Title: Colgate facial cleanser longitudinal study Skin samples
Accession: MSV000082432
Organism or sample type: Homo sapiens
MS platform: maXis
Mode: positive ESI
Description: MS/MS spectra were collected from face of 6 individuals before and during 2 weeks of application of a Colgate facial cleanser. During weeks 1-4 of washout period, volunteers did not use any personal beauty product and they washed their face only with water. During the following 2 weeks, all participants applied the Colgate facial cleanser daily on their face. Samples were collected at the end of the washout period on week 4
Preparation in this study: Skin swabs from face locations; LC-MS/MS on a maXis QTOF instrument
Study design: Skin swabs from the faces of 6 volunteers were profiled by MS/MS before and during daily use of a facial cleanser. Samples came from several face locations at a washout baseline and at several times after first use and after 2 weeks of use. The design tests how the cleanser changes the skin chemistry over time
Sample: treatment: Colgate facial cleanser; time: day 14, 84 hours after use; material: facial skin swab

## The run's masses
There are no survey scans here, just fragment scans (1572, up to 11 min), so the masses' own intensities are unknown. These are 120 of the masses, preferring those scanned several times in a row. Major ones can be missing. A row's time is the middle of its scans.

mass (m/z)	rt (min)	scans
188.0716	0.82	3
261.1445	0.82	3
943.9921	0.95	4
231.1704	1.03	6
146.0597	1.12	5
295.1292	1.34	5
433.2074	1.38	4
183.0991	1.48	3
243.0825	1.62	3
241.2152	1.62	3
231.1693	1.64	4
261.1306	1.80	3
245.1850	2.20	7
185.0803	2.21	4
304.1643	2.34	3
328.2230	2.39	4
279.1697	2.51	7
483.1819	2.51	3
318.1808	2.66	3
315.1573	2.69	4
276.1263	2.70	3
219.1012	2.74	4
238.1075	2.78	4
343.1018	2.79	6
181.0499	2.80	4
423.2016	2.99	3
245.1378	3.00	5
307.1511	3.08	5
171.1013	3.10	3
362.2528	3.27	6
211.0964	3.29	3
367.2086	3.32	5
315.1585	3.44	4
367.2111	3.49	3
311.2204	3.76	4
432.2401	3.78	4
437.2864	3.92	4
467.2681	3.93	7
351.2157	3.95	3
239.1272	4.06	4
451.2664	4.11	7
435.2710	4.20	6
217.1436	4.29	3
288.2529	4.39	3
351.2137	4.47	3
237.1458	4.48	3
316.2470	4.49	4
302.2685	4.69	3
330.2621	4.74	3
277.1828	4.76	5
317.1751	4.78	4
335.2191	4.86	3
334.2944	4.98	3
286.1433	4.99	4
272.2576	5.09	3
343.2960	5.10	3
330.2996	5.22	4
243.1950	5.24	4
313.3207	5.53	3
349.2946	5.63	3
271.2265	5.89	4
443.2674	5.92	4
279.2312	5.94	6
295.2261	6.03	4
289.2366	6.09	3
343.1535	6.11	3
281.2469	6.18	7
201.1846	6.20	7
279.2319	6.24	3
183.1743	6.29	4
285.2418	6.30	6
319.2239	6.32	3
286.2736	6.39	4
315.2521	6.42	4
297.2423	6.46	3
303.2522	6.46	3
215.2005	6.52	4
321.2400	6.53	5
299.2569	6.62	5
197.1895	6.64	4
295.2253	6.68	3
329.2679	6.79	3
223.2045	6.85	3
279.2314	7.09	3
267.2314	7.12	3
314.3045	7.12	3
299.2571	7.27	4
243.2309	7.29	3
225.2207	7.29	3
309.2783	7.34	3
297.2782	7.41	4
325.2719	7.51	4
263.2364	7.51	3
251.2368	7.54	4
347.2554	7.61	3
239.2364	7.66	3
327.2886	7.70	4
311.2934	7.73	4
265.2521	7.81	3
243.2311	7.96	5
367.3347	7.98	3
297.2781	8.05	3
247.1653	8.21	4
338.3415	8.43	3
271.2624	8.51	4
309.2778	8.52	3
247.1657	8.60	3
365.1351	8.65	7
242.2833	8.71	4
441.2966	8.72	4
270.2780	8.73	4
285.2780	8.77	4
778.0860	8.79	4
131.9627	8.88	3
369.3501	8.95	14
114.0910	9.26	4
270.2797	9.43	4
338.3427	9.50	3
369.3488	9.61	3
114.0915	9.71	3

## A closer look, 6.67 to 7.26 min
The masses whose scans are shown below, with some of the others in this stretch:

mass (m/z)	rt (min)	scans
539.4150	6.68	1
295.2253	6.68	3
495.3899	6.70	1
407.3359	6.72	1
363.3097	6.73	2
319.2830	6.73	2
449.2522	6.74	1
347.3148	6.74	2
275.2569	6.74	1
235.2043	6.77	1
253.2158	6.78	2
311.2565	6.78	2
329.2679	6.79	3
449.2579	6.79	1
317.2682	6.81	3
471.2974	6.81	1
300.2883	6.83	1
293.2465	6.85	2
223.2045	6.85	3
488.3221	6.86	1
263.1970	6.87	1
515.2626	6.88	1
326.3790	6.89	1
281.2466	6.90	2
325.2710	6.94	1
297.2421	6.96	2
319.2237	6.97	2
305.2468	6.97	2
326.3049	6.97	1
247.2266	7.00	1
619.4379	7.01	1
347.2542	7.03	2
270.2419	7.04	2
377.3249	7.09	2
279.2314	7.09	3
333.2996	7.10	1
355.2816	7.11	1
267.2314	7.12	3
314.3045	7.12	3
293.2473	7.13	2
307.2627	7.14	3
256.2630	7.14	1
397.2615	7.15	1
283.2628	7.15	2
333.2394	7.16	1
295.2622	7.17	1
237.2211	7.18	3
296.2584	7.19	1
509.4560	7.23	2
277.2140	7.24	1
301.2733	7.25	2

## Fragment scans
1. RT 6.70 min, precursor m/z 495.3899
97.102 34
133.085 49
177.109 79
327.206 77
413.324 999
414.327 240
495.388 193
Best ion formula, uncertain: C26H55O8+. Possibly formed in the source.
Peak formulas, by exact mass: m/z 133.085 C6H13O3+; m/z 413.324 C24H45O5+; m/z 495.388 precursor

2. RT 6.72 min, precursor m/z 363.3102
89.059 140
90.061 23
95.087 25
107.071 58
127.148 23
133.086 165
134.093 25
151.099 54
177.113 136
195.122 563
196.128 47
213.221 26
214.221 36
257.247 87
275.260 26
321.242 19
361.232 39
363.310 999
Tentative: 3,6,9,12-Tetraoxatetracosan-1-ol (C20H42O5, [M+H]+), CCCCCCCCCCCCOCCOCCOCCOCCO, or a close isomer. Chain isomers are possible.
Peak formulas, by exact mass: m/z 195.122 C8H19O5+; m/z 213.221 C14H29O+; m/z 257.247 C16H33O2+; m/z 363.310 precursor

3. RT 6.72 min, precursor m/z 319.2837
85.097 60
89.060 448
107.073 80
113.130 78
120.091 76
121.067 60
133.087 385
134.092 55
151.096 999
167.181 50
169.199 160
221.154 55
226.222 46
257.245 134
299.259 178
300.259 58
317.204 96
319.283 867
Ion C18H39O4+, likely [M+H]+ of C18H38O4; structure open. A better scan would help confirm this.
Peak formulas, by exact mass: m/z 151.096 C6H15O4+; m/z 257.245 C16H33O2+; m/z 319.283 precursor

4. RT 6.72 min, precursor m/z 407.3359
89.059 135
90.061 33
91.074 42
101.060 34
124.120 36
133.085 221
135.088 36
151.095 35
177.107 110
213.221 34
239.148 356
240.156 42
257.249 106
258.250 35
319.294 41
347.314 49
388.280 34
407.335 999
Tentatively Laureth-5, CCCCCCCCCCCCOCCOCCOCCOCCOCCO or a related isomer (C22H46O6, [M+H]+). Likely class: Organooxygen compounds.
Candidates for C22H46O6 [M+H]+, with the chance of each: 0.43 Laureth-5, CCCCCCCCCCCCOCCOCCOCCOCCOCCO; 0.04 CCCCCCCCC(C)CCOCCOCCOCCOCCOCCO; 0.03 CCCCCCCCCC(C)COCCOCCOCCOCCOCCO; 0.03 CCCCCCCC(CCCC)OCCOCCOCCOCCOCCO; 0.47 none of these
Peak formulas, by exact mass: m/z 101.060 C5H9O2+; m/z 213.221 C14H29O+; m/z 239.148 C10H23O6+; m/z 257.249 C16H33O2+; m/z 347.314 C20H43O4+; m/z 407.335 precursor

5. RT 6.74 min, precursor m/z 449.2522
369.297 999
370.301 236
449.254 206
Likely 2-[2-(2-tetradecoxyethoxy)ethoxy]ethyl hydrogen sulfate, CCCCCCCCCCCCCCOCCOCCOCCOS(=O)(=O)O or a close isomer (C20H42O7S, [M+Na]+).
Peak formulas, by exact mass: m/z 369.297 C20H42NaO4+; m/z 449.254 precursor

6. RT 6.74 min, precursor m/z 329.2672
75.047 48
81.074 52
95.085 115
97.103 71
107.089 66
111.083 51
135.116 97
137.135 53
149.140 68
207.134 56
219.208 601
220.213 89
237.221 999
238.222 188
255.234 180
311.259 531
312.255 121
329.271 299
Ion C19H37O4+, likely [M+H]+ of C19H36O4; structure open. A better scan would help confirm this.
Peak formulas, by exact mass: m/z 95.085 C7H11+; m/z 97.103 C7H13+; m/z 135.116 C10H15+; m/z 237.221 C16H29O+; m/z 311.259 C19H35O3+; m/z 329.271 precursor

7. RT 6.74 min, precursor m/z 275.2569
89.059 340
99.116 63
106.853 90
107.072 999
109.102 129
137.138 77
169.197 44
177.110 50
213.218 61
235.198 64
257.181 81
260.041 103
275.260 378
The ion is C16H35O3+. A better scan would help confirm this.

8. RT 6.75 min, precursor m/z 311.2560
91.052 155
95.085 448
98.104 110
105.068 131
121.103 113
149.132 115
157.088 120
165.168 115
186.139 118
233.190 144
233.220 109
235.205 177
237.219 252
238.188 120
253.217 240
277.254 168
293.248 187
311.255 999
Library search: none. No formula scored well.

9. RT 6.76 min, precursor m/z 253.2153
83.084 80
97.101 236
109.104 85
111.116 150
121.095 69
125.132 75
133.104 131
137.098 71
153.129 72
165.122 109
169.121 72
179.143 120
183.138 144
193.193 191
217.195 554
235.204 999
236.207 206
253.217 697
The ion is C16H29O2+.
Peak formulas, by exact mass: m/z 97.101 C7H13+; m/z 111.116 C8H15+; m/z 125.132 C9H17+; m/z 179.143 C12H19O+; m/z 183.138 C11H19O2+; m/z 217.195 C16H25+; m/z 235.204 C16H27O+; m/z 253.217 precursor

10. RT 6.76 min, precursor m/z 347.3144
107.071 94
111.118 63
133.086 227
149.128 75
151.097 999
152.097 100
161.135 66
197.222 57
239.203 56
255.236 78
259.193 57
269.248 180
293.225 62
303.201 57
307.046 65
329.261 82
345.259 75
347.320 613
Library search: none. Tentative formulas, best first: C20H43O4+, score 0.29. Small ions: 107.071 C4H11O3+.

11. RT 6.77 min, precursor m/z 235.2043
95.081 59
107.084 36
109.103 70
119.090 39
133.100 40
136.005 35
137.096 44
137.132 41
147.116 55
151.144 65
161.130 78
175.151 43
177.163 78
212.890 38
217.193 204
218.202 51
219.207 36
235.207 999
The ion is C16H27O+.

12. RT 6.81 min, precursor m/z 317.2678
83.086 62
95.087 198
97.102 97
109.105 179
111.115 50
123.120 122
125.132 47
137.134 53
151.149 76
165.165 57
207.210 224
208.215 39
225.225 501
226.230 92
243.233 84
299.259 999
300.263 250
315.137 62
Likely the lipid MG 15:0 (C18H36O4, [M+H]+). Much of the strong signal is not assigned to this ion.

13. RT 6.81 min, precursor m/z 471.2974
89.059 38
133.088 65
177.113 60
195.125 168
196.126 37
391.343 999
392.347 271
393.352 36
Best ion formula, uncertain: C22H47O8S+. This ion alone may not settle the call.
Peak formulas, by exact mass: m/z 177.113 C8H17O4+; m/z 391.343 C22H47O5+

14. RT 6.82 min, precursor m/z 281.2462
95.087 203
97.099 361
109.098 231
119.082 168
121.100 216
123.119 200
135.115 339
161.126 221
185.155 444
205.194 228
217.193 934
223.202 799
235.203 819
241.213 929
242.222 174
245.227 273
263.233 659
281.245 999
Best ion formula, uncertain: C18H33O2+. Much of the strong signal is not assigned to this ion.

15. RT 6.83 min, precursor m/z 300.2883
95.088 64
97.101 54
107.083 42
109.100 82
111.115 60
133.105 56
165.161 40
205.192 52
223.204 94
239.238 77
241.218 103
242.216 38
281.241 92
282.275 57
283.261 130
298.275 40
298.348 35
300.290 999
The ion is C18H38NO2+.

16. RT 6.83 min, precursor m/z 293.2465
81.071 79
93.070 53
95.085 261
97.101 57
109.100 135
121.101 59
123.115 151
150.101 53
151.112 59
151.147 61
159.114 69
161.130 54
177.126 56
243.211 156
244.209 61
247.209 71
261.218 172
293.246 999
The ion is C19H33O2+.

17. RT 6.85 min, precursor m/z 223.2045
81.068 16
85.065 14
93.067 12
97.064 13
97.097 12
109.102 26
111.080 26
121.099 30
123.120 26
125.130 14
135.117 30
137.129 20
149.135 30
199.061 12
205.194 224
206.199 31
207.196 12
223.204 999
The ion is C15H27O+. A better scan would help confirm this.
Candidates for C15H26O [M+H]+, with the chance of each: 0.19 Bisabolol, CC(C)=CCCC(C)(O)C1CC=C(C)CC1; 0.03 1,10-Di-epcubenol, CC1=CC2C(C(C)C)CCC(C)C2(O)CC1; 0.78 none of these
Peak formulas, by exact mass: m/z 85.065 C5H9O+; m/z 97.064 C6H9O+; m/z 109.102 C8H13+; m/z 111.080 C7H11O+; m/z 135.117 C10H15+; m/z 205.194 C15H25+; m/z 223.204 precursor

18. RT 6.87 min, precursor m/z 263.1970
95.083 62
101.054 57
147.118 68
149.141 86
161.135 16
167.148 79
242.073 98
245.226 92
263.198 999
The ion is C15H28NaO2+. This ion alone may not settle the call.

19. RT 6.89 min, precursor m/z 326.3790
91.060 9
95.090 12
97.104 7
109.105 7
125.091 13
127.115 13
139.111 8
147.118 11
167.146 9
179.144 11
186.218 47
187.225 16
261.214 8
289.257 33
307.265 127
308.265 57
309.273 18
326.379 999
The ion is C22H48N+. A better scan would help confirm this.

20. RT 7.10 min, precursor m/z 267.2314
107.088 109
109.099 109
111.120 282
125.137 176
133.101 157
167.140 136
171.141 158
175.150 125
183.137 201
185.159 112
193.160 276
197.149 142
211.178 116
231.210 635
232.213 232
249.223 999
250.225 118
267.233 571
The ion is C17H31O2+.
Candidates for C17H30O2 [M+H]+, with the chance of each: 0.14 5-[(Z)-tridec-5-enyl]oxolan-2-one, CCCCCCCC=CCCCCC1CCC(=O)O1; 0.08 5-[(E)-tridec-4-enyl]oxolan-2-one, CCCCCCCCC=CCCCC1CCC(=O)O1; 0.78 none of these
Peak formulas, by exact mass: m/z 133.101 C10H13+; m/z 183.137 C11H19O2+; m/z 193.160 C13H21O+; m/z 231.210 C17H27+; m/z 249.223 C17H29O+; m/z 267.233 precursor

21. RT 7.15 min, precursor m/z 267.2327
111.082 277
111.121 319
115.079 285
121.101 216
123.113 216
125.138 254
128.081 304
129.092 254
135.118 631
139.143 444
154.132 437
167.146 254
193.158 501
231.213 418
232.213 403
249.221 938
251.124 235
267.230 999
Best ion formula, uncertain: C17H31O2+.

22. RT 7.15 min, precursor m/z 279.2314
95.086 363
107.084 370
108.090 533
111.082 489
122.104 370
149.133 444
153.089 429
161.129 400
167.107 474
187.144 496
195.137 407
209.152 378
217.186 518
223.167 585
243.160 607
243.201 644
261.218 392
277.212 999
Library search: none. No formula scored well. Small ions: 149.133 C11H17+, 95.086 C7H11+.

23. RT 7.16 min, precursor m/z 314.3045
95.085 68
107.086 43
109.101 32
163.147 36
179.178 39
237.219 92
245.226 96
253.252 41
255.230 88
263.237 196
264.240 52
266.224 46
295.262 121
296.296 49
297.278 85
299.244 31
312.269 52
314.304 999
The ion is C19H40NO2+.

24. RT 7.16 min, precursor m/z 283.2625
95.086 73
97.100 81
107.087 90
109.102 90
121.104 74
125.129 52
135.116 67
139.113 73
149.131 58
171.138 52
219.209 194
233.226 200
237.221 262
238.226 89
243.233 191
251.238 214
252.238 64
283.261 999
The ion is C18H35O2+.
Peak formulas, by exact mass: m/z 95.086 C7H11+; m/z 109.102 C8H13+; m/z 135.116 C10H15+; m/z 149.131 C11H17+; m/z 171.138 C10H19O2+; m/z 219.209 C16H27+; m/z 233.226 C17H29+; m/z 237.221 C16H29O+; m/z 243.233 C15H31O2+; m/z 251.238 C17H31O+; m/z 283.261 precursor

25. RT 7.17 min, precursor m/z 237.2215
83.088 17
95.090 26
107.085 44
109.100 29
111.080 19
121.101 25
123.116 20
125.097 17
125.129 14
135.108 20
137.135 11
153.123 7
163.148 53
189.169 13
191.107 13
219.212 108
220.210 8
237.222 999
Best ion formula, uncertain: C16H29O+. Possibly formed in the source.
Peak formulas, by exact mass: m/z 107.085 C8H11+; m/z 109.100 C8H13+; m/z 111.080 C7H11O+; m/z 121.101 C9H13+; m/z 123.116 C9H15+; m/z 125.097 C8H13O+; m/z 163.148 C12H19+; m/z 219.212 C16H27+; m/z 237.222 precursor

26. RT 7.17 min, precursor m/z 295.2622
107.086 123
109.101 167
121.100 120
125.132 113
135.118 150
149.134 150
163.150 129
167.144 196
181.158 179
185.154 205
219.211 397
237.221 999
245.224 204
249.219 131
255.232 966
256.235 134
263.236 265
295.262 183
The ion is C19H35O2+.
Peak formulas, by exact mass: m/z 107.086 C8H11+; m/z 109.101 C8H13+; m/z 121.100 C9H13+; m/z 125.132 C9H17+; m/z 135.118 C10H15+; m/z 167.144 C11H19O+; m/z 181.158 C12H21O+; m/z 185.154 C11H21O2+; m/z 219.211 C16H27+; m/z 237.221 C16H29O+; m/z 255.232 C16H31O2+; m/z 263.236 C18H31O+; m/z 295.262 precursor

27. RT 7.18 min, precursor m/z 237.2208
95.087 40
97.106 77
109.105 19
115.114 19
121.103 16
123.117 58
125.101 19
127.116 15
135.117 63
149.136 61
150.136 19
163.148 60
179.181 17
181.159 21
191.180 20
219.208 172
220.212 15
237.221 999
The ion is C16H29O+. A better scan would help confirm this.

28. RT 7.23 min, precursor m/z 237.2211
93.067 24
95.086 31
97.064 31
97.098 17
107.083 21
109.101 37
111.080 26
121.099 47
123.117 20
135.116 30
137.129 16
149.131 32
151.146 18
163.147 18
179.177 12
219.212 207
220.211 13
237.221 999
The ion is C16H29O+. Possibly formed in the source.
Peak formulas, by exact mass: m/z 95.086 C7H11+; m/z 97.064 C6H9O+; m/z 109.101 C8H13+; m/z 111.080 C7H11O+; m/z 123.117 C9H15+; m/z 135.116 C10H15+; m/z 149.131 C11H17+; m/z 163.147 C12H19+; m/z 219.212 C16H27+; m/z 237.221 precursor

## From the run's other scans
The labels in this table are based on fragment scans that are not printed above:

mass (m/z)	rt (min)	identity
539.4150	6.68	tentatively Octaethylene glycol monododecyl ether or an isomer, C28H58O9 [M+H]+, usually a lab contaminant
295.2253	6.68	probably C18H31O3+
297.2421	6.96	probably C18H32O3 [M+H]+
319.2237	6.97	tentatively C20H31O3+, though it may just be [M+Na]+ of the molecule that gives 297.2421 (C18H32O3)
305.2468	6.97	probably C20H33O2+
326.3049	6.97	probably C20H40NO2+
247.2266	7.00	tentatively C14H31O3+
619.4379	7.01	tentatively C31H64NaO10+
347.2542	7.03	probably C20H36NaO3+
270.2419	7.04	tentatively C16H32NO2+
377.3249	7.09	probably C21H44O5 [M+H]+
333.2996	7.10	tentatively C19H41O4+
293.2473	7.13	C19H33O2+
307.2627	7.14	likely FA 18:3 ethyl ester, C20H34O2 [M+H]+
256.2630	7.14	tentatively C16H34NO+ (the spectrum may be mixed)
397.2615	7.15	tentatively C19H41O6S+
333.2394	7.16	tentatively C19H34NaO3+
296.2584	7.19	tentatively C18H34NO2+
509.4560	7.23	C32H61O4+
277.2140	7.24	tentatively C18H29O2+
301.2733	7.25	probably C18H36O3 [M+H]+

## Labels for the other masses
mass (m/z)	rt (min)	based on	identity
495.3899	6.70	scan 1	tentatively C26H55O8+
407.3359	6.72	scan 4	tentatively Laureth-5 or an isomer, C22H46O6 [M+H]+, usually a lab contaminant
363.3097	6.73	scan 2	tentatively 3,6,9,12-Tetraoxatetracosan-1-ol or an isomer, C20H42O5 [M+H]+, usually a lab contaminant
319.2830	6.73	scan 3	probably C18H38O4 [M+H]+
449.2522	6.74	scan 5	likely 2-[2-(2-tetradecoxyethoxy)ethoxy]ethyl hydrogen sulfate or an isomer, C20H42O7S [M+Na]+, usually a lab contaminant
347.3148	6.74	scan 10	unlabelled
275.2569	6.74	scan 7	probably C16H35O3+
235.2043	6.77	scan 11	probably C16H27O+
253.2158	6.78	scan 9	C16H29O2+
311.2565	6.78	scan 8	unlabelled
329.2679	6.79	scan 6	probably C19H36O4 [M+H]+
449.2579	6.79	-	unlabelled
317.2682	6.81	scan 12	likely MG 15:0, C18H36O4 [M+H]+ (the spectrum may be mixed)
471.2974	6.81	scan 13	tentatively C22H47O8S+
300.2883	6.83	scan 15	probably C18H38NO2+
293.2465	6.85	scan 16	probably C19H33O2+
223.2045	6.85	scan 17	probably C15H27O+
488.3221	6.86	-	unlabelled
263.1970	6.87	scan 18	probably C15H28NaO2+
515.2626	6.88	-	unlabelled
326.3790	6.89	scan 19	probably C22H48N+
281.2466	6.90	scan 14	tentatively C18H33O2+ (the spectrum may be mixed)
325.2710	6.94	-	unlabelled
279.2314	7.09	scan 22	unlabelled
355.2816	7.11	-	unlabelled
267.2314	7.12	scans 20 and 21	C17H31O2+
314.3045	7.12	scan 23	probably C19H40NO2+
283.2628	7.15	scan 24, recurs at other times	C18H35O2+ (perhaps background, or a peak's tail)
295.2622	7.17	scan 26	C19H35O2+
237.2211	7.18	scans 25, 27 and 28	tentatively C16H29O+